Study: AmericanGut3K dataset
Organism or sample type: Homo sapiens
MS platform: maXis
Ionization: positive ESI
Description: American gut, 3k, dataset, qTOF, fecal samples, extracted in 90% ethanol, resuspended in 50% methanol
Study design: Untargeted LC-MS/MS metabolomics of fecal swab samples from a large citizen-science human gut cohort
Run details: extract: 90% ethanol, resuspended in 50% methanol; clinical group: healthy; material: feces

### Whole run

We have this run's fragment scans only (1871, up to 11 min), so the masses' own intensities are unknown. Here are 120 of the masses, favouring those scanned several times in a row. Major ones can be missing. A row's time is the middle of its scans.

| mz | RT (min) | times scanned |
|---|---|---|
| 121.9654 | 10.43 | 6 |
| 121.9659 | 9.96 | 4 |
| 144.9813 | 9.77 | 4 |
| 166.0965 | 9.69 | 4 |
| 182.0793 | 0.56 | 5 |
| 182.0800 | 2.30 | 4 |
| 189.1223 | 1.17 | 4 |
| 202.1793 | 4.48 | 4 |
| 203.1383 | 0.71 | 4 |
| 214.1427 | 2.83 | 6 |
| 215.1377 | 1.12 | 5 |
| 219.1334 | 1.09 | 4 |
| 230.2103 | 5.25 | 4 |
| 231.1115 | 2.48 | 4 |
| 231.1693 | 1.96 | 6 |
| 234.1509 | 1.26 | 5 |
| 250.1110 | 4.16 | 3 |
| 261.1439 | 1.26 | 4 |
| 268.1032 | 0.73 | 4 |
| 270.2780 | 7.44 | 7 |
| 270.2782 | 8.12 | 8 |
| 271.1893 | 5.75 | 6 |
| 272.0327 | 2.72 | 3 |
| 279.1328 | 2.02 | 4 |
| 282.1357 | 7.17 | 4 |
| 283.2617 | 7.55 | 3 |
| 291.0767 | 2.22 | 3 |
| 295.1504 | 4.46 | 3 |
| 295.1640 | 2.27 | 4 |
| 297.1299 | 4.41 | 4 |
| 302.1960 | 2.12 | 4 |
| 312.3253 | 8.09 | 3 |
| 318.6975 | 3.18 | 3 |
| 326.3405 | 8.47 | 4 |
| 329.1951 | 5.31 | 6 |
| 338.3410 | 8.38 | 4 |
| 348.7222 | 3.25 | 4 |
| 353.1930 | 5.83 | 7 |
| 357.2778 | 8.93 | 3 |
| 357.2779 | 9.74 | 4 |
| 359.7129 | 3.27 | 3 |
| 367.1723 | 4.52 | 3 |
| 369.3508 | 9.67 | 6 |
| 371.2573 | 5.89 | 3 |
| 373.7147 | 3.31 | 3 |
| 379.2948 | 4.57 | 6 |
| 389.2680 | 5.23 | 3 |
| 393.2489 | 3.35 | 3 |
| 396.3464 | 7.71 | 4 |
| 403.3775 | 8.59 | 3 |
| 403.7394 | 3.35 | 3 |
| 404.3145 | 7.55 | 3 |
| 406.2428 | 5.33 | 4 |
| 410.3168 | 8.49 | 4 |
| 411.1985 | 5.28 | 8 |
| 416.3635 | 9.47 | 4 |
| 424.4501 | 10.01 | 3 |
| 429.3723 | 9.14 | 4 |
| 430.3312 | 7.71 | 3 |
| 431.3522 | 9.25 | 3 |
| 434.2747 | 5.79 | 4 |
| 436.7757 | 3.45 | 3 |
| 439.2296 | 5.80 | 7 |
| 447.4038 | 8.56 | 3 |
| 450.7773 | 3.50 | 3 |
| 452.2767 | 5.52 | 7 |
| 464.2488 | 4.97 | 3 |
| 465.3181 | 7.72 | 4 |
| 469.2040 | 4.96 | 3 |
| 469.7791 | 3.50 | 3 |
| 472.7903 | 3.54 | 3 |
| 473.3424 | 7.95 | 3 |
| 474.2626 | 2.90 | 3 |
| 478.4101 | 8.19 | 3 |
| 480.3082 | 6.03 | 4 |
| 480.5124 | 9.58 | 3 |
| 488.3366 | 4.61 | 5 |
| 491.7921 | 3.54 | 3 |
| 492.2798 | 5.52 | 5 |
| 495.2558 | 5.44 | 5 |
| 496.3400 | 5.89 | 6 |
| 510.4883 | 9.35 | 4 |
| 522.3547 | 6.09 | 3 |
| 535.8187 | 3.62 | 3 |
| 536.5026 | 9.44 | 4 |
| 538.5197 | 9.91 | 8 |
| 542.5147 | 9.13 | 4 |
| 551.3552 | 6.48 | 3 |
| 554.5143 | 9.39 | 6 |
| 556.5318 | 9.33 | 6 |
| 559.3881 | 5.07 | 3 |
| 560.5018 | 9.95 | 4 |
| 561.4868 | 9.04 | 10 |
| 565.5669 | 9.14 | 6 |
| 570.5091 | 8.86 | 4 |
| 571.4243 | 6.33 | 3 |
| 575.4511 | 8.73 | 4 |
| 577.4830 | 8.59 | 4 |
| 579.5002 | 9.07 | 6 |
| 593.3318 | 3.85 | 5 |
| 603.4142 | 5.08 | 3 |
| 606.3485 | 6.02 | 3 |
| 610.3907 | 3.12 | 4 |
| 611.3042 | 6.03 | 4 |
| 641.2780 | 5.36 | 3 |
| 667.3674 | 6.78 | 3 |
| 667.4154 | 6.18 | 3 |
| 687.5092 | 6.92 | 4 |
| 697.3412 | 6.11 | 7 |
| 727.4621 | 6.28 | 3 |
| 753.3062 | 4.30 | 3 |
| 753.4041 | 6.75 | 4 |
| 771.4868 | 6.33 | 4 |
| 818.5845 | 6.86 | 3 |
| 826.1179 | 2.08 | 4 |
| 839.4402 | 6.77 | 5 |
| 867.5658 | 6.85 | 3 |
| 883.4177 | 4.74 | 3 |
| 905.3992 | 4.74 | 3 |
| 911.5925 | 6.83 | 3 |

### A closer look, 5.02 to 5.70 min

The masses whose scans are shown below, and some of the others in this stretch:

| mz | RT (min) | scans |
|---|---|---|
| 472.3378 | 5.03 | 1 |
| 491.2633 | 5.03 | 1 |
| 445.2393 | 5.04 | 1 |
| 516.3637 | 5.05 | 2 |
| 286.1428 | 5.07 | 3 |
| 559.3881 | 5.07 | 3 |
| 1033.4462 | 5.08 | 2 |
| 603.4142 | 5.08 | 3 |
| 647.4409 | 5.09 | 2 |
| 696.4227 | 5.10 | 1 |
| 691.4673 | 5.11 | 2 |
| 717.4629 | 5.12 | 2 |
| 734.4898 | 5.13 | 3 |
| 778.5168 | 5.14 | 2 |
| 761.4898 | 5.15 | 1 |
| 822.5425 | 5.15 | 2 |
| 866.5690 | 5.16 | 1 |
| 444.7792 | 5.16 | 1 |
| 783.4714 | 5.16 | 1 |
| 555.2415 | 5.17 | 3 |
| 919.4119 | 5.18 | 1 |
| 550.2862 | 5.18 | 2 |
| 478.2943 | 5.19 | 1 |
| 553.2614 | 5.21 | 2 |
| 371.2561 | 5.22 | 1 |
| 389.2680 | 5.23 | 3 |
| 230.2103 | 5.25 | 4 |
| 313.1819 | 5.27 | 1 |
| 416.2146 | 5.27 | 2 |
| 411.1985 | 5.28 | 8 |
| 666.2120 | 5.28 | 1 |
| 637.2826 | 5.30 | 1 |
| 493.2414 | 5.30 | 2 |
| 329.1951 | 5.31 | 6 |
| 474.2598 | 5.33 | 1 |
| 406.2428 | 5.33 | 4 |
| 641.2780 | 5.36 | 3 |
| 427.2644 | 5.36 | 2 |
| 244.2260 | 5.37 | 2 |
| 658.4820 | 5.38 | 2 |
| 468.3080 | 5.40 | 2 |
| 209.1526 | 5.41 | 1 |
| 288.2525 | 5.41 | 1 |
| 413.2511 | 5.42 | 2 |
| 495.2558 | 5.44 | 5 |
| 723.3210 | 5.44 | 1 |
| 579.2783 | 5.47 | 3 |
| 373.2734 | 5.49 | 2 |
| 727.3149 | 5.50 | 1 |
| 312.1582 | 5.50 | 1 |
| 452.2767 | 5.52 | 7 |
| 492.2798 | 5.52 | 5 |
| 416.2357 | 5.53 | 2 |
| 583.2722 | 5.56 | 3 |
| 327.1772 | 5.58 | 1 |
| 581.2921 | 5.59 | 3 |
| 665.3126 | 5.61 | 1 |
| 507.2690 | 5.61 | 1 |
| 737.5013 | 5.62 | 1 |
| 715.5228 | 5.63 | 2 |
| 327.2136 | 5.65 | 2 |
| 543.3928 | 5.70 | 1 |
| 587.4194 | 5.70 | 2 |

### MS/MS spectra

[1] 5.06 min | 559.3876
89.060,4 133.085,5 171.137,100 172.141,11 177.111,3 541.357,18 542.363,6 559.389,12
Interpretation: Candidate ion formulas, none certain: C36H51N2O3+, score 0.43. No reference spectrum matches.

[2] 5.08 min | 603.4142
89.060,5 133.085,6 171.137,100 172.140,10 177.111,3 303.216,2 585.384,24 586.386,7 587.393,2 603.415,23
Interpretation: Small ions: 89.060 C4H9O2+. Candidate ion formulas, none certain: C38H55N2O4+, score 0.20. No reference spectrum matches.

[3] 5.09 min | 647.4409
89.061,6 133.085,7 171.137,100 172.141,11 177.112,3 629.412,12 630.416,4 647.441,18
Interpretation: Best ion formula, uncertain: C36H64NaO8+. A better scan would help confirm this.
Peak assignments: 171.137 C10H19O2+ | 647.441 C36H64NaO8+ (precursor)

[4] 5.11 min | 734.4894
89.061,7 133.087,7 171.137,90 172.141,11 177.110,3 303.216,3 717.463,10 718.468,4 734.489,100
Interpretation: Likely CCCCCCCC(=O)OCCOCCOCCOCCOCCOCCOCCOCCOCCOCCOCCOCCOCCO (C34H68O15, [M+NH4]+). Likely class: Fatty Acyls.
Structure candidates for C34H68O15 [M+NH4]+, most likely first: 0.74 CCCCCCCC(=O)OCCOCCOCCOCCOCCOCCOCCOCCOCCOCCOCCOCCOCCO | 0.04 CCCCC(CC)C(=O)OCCOCCOCCOCCOCCOCCOCCOCCOCCOCCOCCOCCOCCO | 0.22 something else
Peak assignments: 89.061 C4H9O2+ | 133.087 C6H13O3+ | 171.137 C10H19O2+ | 717.463 C34H69O15+ | 734.489 C34H72NO15+ (precursor)

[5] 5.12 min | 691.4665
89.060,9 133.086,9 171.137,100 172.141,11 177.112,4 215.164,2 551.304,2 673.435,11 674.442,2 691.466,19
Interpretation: Tentatively CCCCCCCC(=O)OCCOCCOCCOCCOCCOCCOCCOCCOCCOCCOCCOCCO (C32H64O14, [M+NH4]+). The selected precursor is its M+1 isotope peak.

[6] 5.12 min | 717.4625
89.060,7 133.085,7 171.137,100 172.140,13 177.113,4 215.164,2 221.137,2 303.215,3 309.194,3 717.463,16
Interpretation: Elutes with scan 4, and together they fit one molecule, C34H68O15, as [M+NH4]+ there and [M+H]+ here. Likely CCCCCCCC(=O)OCCOCCOCCOCCOCCOCCOCCOCCOCCOCCOCCOCCOCCO (C34H68O15, [M+H]+). Likely class: Fatty Acyls.
Structure candidates for C34H68O15 [M+H]+, most likely first: 0.75 CCCCCCCC(=O)OCCOCCOCCOCCOCCOCCOCCOCCOCCOCCOCCOCCOCCO | 0.25 something else
Peak assignments: 89.060 C4H9O2+ | 133.085 C6H13O3+ | 171.137 C10H19O2+ | 177.113 C8H17O4+ | 717.463 C34H69O15+ (precursor)

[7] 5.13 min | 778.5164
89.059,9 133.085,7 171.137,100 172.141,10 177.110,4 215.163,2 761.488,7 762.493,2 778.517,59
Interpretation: Likely CCCCCCCC(=O)OCCOCCOCCOCCOCCOCCOCCOCCOCCOCCOCCOCCOCCOCCO (C36H72O16, [M+NH4]+). Likely class: Fatty Acyls.
Structure candidates for C36H72O16 [M+NH4]+, most likely first: 0.72 CCCCCCCC(=O)OCCOCCOCCOCCOCCOCCOCCOCCOCCOCCOCCOCCOCCOCCO | 0.04 CCCCC(CC)C(=O)OCCOCCOCCOCCOCCOCCOCCOCCOCCOCCOCCOCCOCCOCCO | 0.24 something else
Peak assignments: 89.059 C4H9O2+ | 133.085 C6H13O3+ | 171.137 C10H19O2+ | 177.110 C8H17O4+ | 761.488 C36H73O16+ | 778.517 C36H76NO16+ (precursor)

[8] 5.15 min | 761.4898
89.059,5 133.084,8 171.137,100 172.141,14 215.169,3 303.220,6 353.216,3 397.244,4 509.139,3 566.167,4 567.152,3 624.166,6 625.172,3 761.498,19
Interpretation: Comes out with scan 7, and the two masses fit one molecule, C36H72O16, as [M+NH4]+ there and [M+H]+ here. The ion is then C36H73O16+.
Structure candidates for C36H72O16 [M+H]+, most likely first: 0.09 CCCCC(CC)C(=O)OCCOCCOCCOCCOCCOCCOCCOCCOCCOCCOCCOCCOCCOCCO | 0.06 CCCCCCCC(=O)OCCOCCOCCOCCOCCOCCOCCOCCOCCOCCOCCOCCOCCOCCO | 0.85 something else
Peak assignments: 89.059 C4H9O2+ | 133.084 C6H13O3+ | 171.137 C10H19O2+

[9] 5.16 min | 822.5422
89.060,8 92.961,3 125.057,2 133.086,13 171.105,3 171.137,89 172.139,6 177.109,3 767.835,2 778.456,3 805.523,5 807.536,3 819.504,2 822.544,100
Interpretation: Likely CCCCCCCC(=O)OCCOCCOCCOCCOCCOCCOCCOCCOCCOCCOCCOCCOCCOCCOCCO (C38H76O17, [M+NH4]+). Likely class: Fatty Acyls.
Structure candidates for C38H76O17 [M+NH4]+, most likely first: 0.71 CCCCCCCC(=O)OCCOCCOCCOCCOCCOCCOCCOCCOCCOCCOCCOCCOCCOCCOCCO | 0.04 CCCCC(CC)C(=O)OCCOCCOCCOCCOCCOCCOCCOCCOCCOCCOCCOCCOCCOCCOCCO | 0.25 something else
Peak assignments: 89.060 C4H9O2+ | 133.086 C6H13O3+ | 171.137 C10H19O2+ | 822.544 C38H80NO17+ (precursor)

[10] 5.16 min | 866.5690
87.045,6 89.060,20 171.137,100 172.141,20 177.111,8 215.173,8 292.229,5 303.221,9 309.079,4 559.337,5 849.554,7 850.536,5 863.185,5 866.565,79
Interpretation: Tentatively CCCCCCCC(=O)OCCOCCOCCOCCOCCOCCOCCOCCOCCOCCOCCOCCOCCOCCOCCOCCO (C40H80O18, [M+NH4]+). Likely class: Fatty Acyls. A better scan would help confirm this.
Structure candidates for C40H80O18 [M+NH4]+, most likely first: 0.66 CCCCCCCC(=O)OCCOCCOCCOCCOCCOCCOCCOCCOCCOCCOCCOCCOCCOCCOCCOCCO | 0.34 something else
Peak assignments: 87.045 C4H7O2+ | 89.060 C4H9O2+ | 171.137 C10H19O2+ | 177.111 C8H17O4+ | 292.229 C18H30NO2+ | 309.079 C11H17O10+ | 559.337 C25H51O13+ | 850.536 C39H80NO18+ | 866.565 C40H84NO18+ (precursor)

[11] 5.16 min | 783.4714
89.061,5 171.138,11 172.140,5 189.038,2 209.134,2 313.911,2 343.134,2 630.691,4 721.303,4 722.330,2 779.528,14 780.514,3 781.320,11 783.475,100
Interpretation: Comes out with scan 7, and together they fit one molecule, C36H72O16, as [M+NH4]+ there and [M+Na]+ here. So this ion is probably C36H72NaO16+.

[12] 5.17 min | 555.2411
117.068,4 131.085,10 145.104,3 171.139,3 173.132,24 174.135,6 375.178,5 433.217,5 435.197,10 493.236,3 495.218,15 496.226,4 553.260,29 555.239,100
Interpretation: Best ion formula, uncertain: C25H40NaO12+. This ion alone may not settle the call.
Peak assignments: 131.085 C10H11+ | 171.139 C10H19O2+ | 173.132 C13H17+ | 375.178 C19H28NaO6+ | 493.236 C24H38NaO9+ | 495.218 C23H36NaO10+ | 555.239 C25H40NaO12+ (precursor)

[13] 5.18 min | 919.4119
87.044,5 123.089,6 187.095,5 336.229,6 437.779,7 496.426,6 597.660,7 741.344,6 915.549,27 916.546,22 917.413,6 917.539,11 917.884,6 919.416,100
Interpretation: Small ions: 87.044 C4H7O2+. Formula: undetermined. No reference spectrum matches.

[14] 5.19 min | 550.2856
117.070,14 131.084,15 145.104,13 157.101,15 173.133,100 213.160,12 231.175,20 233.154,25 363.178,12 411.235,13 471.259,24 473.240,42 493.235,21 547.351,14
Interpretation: Best ion formula, uncertain: C25H44NO12+. A better scan would help confirm this.
Peak assignments: 117.070 C9H9+ | 131.084 C10H11+ | 157.101 C12H13+ | 173.133 C13H17+ | 231.175 C16H23O+ | 233.154 C15H21O2+ | 411.235 C22H35O7+ | 471.259 C24H39O9+ | 473.240 C23H37O10+

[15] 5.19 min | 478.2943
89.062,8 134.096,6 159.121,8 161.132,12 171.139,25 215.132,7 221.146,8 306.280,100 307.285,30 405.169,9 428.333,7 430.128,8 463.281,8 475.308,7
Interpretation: Best ion formula, uncertain: C23H45NO7P+.
Structure candidates for C23H44NO7P [M+H]+, most likely first: 0.43 GP-NAE 18:2, CCCCCC=CCC=CCCCCCCCC(=O)NCCOP(=O)(O)OCC(O)CO | 0.05 CCCCCC=CCC=CCCCCCCCC(=O)C(CN)OP(=O)(O)OCC(O)CO | 0.52 something else
Peak assignments: 134.096 C9H12N+ | 161.132 C12H17+ | 171.139 C10H19O2+ | 306.280 C20H36NO+

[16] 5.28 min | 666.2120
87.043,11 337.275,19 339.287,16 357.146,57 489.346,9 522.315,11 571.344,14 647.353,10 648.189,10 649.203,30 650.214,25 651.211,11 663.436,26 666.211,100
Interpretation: Small ions: 87.043 C4H7O2+. Formula: undetermined. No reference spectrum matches.

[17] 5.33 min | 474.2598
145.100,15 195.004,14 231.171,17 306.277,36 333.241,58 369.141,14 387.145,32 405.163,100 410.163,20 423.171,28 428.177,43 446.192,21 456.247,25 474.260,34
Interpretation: Fragments are those of a lysophosphatidylethanolamine. Mass fits LPE 18:4, C23H40NO7P, as [M+H]+.
Peak assignments: 145.100 C11H13+ | 195.004 C5H8O6P+ | 306.277 C20H36NO+ | 333.241 C21H33O3+ | 456.247 C23H39NO6P+ | 474.260 C23H41NO7P+ (precursor)

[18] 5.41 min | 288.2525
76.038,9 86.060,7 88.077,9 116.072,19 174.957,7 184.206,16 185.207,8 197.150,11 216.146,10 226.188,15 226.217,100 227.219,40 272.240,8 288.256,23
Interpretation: Likely formula C16H33NO3 ([M+H]+, ion C16H34NO3+). Likely class: Carboxylic acids and derivatives.
Peak assignments: 76.038 C2H6NO2+ | 86.060 C4H8NO+ | 88.077 C4H10NO+ | 116.072 C5H10NO2+ | 184.206 C12H26N+ | 226.217 C14H28NO+ | 288.256 C16H34NO3+ (precursor)

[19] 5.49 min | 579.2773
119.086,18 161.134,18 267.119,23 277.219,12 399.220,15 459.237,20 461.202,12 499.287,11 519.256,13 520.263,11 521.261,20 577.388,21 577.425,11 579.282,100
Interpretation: Best ion formula, uncertain: C28H44NaO11+. A better scan would help confirm this.
Peak assignments: 119.086 C9H11+ | 161.134 C12H17+ | 399.220 C17H35O10+ | 519.256 C26H40NaO9+ | 579.282 C28H44NaO11+ (precursor)

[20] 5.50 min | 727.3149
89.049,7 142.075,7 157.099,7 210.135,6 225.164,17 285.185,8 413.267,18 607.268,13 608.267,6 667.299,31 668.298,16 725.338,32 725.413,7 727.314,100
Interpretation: Best ion formula, uncertain: C33H52NaO16+. This ion alone may not settle the call.
Peak assignments: 225.164 C17H21+ | 727.314 C33H52NaO16+ (precursor)

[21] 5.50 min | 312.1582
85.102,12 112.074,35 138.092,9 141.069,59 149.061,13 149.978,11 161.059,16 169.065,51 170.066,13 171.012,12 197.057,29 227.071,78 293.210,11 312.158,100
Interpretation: Likely Piperettine, O=C(C=CC=CC=Cc1ccc2c(c1)OCO2)N1CCCCC1 (C19H21NO3, [M+H]+).
Structure candidates for C19H21NO3 [M+H]+, most likely first: 0.71 Piperettine, O=C(C=CC=CC=Cc1ccc2c(c1)OCO2)N1CCCCC1 | 0.29 something else
Peak assignments: 85.102 C6H13+ | 112.074 C6H10NO+ | 138.092 C8H12NO+ | 141.069 C11H9+ | 149.061 C9H9O2+ | 161.059 C10H9O2+ | 169.065 C12H9O+ | 197.057 C13H9O2+ | 227.071 C14H11O3+ | 312.158 C19H22NO3+ (precursor)

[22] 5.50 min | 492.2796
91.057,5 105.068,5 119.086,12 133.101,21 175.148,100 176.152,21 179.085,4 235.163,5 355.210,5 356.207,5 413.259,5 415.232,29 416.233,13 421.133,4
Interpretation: Likely formula C23H38O10 ([M+NH4]+, ion C23H42NO10+). Likely class: Carboxylic acids and derivatives.
Structure candidates for C23H38O10 [M+NH4]+, most likely first: 0.09 (4,6,7,9-tetraacetyloxy-5-propyldecan-2-yl) acetate, CCCC(C(CC(C)OC(C)=O)OC(C)=O)C(OC(C)=O)C(CC(C)OC(C)=O)OC(C)=O | 0.05 CCCC(CC(CC(CC(CC(C)OC(C)=O)OC(C)=O)OC(C)=O)OC(C)=O)OC(C)=O (in silico) | 0.86 something else
Peak assignments: 119.086 C9H11+ | 133.101 C10H13+ | 175.148 C13H19+ | 179.085 C14H11+ | 355.210 C19H31O6+ | 356.207 C18H30NO6+ | 415.232 C21H35O8+

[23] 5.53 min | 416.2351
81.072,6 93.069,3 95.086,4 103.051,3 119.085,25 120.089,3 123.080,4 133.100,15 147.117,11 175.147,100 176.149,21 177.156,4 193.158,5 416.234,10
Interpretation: Tentatively Cc1cc(C(C)(C)C)cc(C)c1CN1CCN(c2ccc(S(N)(=O)=O)cc2)CC1 (C23H33N3O2S, [M+H]+).
Structure candidates for C23H33N3O2S [M+H]+, most likely first: 0.51 Cc1cc(C(C)(C)C)cc(C)c1CN1CCN(c2ccc(S(N)(=O)=O)cc2)CC1 | 0.49 something else
Peak assignments: 95.086 C7H11+ | 119.085 C9H11+ | 133.100 C10H13+ | 147.117 C11H15+ | 175.147 C13H19+ | 193.158 C13H21O+ | 416.234 C23H34N3O2S+ (precursor)

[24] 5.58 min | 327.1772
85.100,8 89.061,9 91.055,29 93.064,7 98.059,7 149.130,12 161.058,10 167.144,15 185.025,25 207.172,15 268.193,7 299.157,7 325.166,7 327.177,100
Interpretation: Small ions: 91.055 C7H7+, 89.061 C4H9O2+, 85.100 C6H13+. Formula: undetermined. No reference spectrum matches.

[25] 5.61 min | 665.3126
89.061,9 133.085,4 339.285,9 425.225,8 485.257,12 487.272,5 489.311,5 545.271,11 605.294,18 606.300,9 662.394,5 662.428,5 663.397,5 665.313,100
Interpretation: Best ion formula, uncertain: C32H50NaO13+.
Peak assignments: 133.085 C6H13O3+ | 425.225 C24H34NaO5+ | 485.257 C21H41O12+ | 665.313 C32H50NaO13+ (precursor)

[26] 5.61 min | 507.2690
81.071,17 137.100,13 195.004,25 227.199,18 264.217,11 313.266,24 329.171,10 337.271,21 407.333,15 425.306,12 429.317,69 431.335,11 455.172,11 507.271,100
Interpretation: Best ion formula, uncertain: C22H45NaO9P+. This ion alone may not settle the call.

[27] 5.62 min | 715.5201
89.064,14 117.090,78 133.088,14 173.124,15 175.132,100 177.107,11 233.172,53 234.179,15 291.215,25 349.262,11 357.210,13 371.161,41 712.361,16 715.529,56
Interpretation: Formula: undetermined. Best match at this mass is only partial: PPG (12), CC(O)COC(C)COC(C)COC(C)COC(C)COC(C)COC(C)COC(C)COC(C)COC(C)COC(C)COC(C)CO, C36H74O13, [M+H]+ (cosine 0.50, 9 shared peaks).

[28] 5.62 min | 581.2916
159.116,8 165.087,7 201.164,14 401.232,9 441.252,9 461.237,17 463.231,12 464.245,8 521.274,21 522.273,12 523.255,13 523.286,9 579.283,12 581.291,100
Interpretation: Best ion formula, uncertain: C30H45O11+. A better scan would help confirm this.
Peak assignments: 159.116 C12H15+ | 201.164 C15H21+ | 401.232 C24H33O5+ | 441.252 C23H37O8+ | 461.237 C22H37O10+ | 463.231 C25H35O8+ | 521.274 C28H41O9+ | 523.255 C27H39O10+ | 523.286 C28H43O9+ | 581.291 C30H45O11+ (precursor)

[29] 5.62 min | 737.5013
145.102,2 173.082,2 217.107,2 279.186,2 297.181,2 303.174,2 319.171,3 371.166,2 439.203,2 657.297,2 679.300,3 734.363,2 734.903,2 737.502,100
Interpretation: The ion is C36H74NaO13+. This ion alone may not settle the call.

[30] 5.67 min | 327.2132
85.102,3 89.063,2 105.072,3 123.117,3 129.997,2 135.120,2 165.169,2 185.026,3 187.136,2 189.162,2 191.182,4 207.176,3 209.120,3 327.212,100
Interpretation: The ion is C16H32NaO5+. This ion alone may not settle the call.

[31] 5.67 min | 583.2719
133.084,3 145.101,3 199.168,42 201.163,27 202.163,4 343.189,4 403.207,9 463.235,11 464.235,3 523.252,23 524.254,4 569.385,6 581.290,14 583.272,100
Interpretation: Best ion formula, uncertain: C27H44NaO12+.
Peak assignments: 145.101 C11H13+ | 199.168 C12H23O2+ | 343.189 C19H28NaO4+ | 403.207 C21H32NaO6+ | 463.235 C25H35O8+ | 583.272 C27H44NaO12+ (precursor)

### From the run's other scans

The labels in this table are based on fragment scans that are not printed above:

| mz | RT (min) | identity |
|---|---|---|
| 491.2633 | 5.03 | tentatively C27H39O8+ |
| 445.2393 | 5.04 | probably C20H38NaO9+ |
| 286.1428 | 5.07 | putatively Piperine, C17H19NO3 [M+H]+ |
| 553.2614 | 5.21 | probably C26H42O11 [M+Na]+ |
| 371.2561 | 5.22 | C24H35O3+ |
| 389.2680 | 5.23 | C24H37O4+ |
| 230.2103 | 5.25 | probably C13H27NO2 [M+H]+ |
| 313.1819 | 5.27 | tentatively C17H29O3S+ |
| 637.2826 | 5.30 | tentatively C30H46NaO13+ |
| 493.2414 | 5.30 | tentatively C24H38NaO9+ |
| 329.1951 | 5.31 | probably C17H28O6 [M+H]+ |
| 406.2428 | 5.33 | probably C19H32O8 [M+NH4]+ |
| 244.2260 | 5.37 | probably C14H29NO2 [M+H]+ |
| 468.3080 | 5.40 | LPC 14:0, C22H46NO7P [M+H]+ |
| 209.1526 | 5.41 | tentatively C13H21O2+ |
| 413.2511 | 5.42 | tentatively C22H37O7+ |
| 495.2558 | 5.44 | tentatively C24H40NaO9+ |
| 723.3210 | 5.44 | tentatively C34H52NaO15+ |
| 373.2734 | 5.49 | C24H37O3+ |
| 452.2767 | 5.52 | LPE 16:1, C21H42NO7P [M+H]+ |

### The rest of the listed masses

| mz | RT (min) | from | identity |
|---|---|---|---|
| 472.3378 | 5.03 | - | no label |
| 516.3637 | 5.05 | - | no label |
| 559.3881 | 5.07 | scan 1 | no label |
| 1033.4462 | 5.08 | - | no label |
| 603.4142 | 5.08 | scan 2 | no label |
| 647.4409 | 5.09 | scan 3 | tentatively C36H64NaO8+ |
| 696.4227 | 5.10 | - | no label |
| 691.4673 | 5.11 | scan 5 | perhaps an isotope peak of C32H68NO14+ |
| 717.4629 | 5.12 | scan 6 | likely CCCCCCCC(=O)OCCOCCOCCOCCOCCOCCOCCOCCOCCOCCOCCOCCOCCO, C34H68O15 [M+H]+, usually a lab contaminant |
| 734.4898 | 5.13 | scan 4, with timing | probably [M+NH4]+ of the molecule that gives 717.4629 (C34H68O15), usually a lab contaminant |
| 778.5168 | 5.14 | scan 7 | likely CCCCCCCC(=O)OCCOCCOCCOCCOCCOCCOCCOCCOCCOCCOCCOCCOCCOCCO, C36H72O16 [M+NH4]+, usually a lab contaminant |
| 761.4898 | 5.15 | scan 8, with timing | probably [M+H]+ of the molecule that gives 778.5168 (C36H72O16), usually a lab contaminant |
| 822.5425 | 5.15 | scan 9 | likely CCCCCCCC(=O)OCCOCCOCCOCCOCCOCCOCCOCCOCCOCCOCCOCCOCCOCCOCCO, C38H76O17 [M+NH4]+, usually a lab contaminant |
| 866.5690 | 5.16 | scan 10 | tentatively CCCCCCCC(=O)OCCOCCOCCOCCOCCOCCOCCOCCOCCOCCOCCOCCOCCOCCOCCOCCO, C40H80O18 [M+NH4]+, usually a lab contaminant |
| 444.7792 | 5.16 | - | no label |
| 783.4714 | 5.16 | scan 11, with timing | probably [M+Na]+ of the molecule that gives 778.5168 (C36H72O16), usually a lab contaminant |
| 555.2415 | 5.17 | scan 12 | tentatively C25H40NaO12+ |
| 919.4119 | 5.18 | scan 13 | no label |
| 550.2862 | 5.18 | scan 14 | tentatively C25H44NO12+ |
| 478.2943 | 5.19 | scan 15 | tentatively C23H45NO7P+ |
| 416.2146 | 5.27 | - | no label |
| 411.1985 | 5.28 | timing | probably [M+Na]+ of the molecule that gives 406.2428 (C19H32O8) |
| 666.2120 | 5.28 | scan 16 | no label |
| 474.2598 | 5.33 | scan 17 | LPE 18:4, C23H40NO7P [M+H]+ |
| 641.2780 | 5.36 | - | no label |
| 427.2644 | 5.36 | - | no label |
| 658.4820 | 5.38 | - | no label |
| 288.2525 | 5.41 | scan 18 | probably C16H33NO3 [M+H]+ |
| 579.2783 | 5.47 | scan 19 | tentatively C28H44NaO11+ |
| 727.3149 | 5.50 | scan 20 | tentatively C33H52NaO16+ |
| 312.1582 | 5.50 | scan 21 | likely Piperettine, C19H21NO3 [M+H]+ |
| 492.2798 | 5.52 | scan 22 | probably C23H38O10 [M+NH4]+ |
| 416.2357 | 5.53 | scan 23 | tentatively Cc1cc(C(C)(C)C)cc(C)c1CN1CCN(c2ccc(S(N)(=O)=O)cc2)CC1, C23H33N3O2S [M+H]+ |
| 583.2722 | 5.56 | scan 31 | tentatively C27H44NaO12+ |
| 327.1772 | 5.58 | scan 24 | no label |
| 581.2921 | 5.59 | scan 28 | tentatively C30H45O11+ |
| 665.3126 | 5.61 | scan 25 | tentatively C32H50NaO13+ |
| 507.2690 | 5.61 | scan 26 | tentatively C22H45NaO9P+ |
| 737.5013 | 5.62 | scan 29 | probably C36H74NaO13+ |
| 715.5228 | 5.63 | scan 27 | no label |
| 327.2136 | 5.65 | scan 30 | probably C16H32NaO5+ |
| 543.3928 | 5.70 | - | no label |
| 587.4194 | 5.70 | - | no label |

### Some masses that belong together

- At 5.12 min, 2 masses probably come from one molecule, likely CCCCCCCC(=O)OCCOCCOCCOCCOCCOCCOCCOCCOCCOCCOCCOCCOCCO (C34H68O15), usually a lab contaminant: 717.4629 [M+H]+ and 734.4898 [M+NH4]+.
- At 5.14 min, 3 masses probably come from one molecule, likely CCCCCCCC(=O)OCCOCCOCCOCCOCCOCCOCCOCCOCCOCCOCCOCCOCCOCCO (C36H72O16), usually a lab contaminant: 778.5168 [M+NH4]+, 761.4898 [M+H]+ and 783.4714 [M+Na]+.
- At 5.33 min, 2 masses probably come from one molecule, C19H32O8: 406.2428 [M+NH4]+ and 411.1985 [M+Na]+.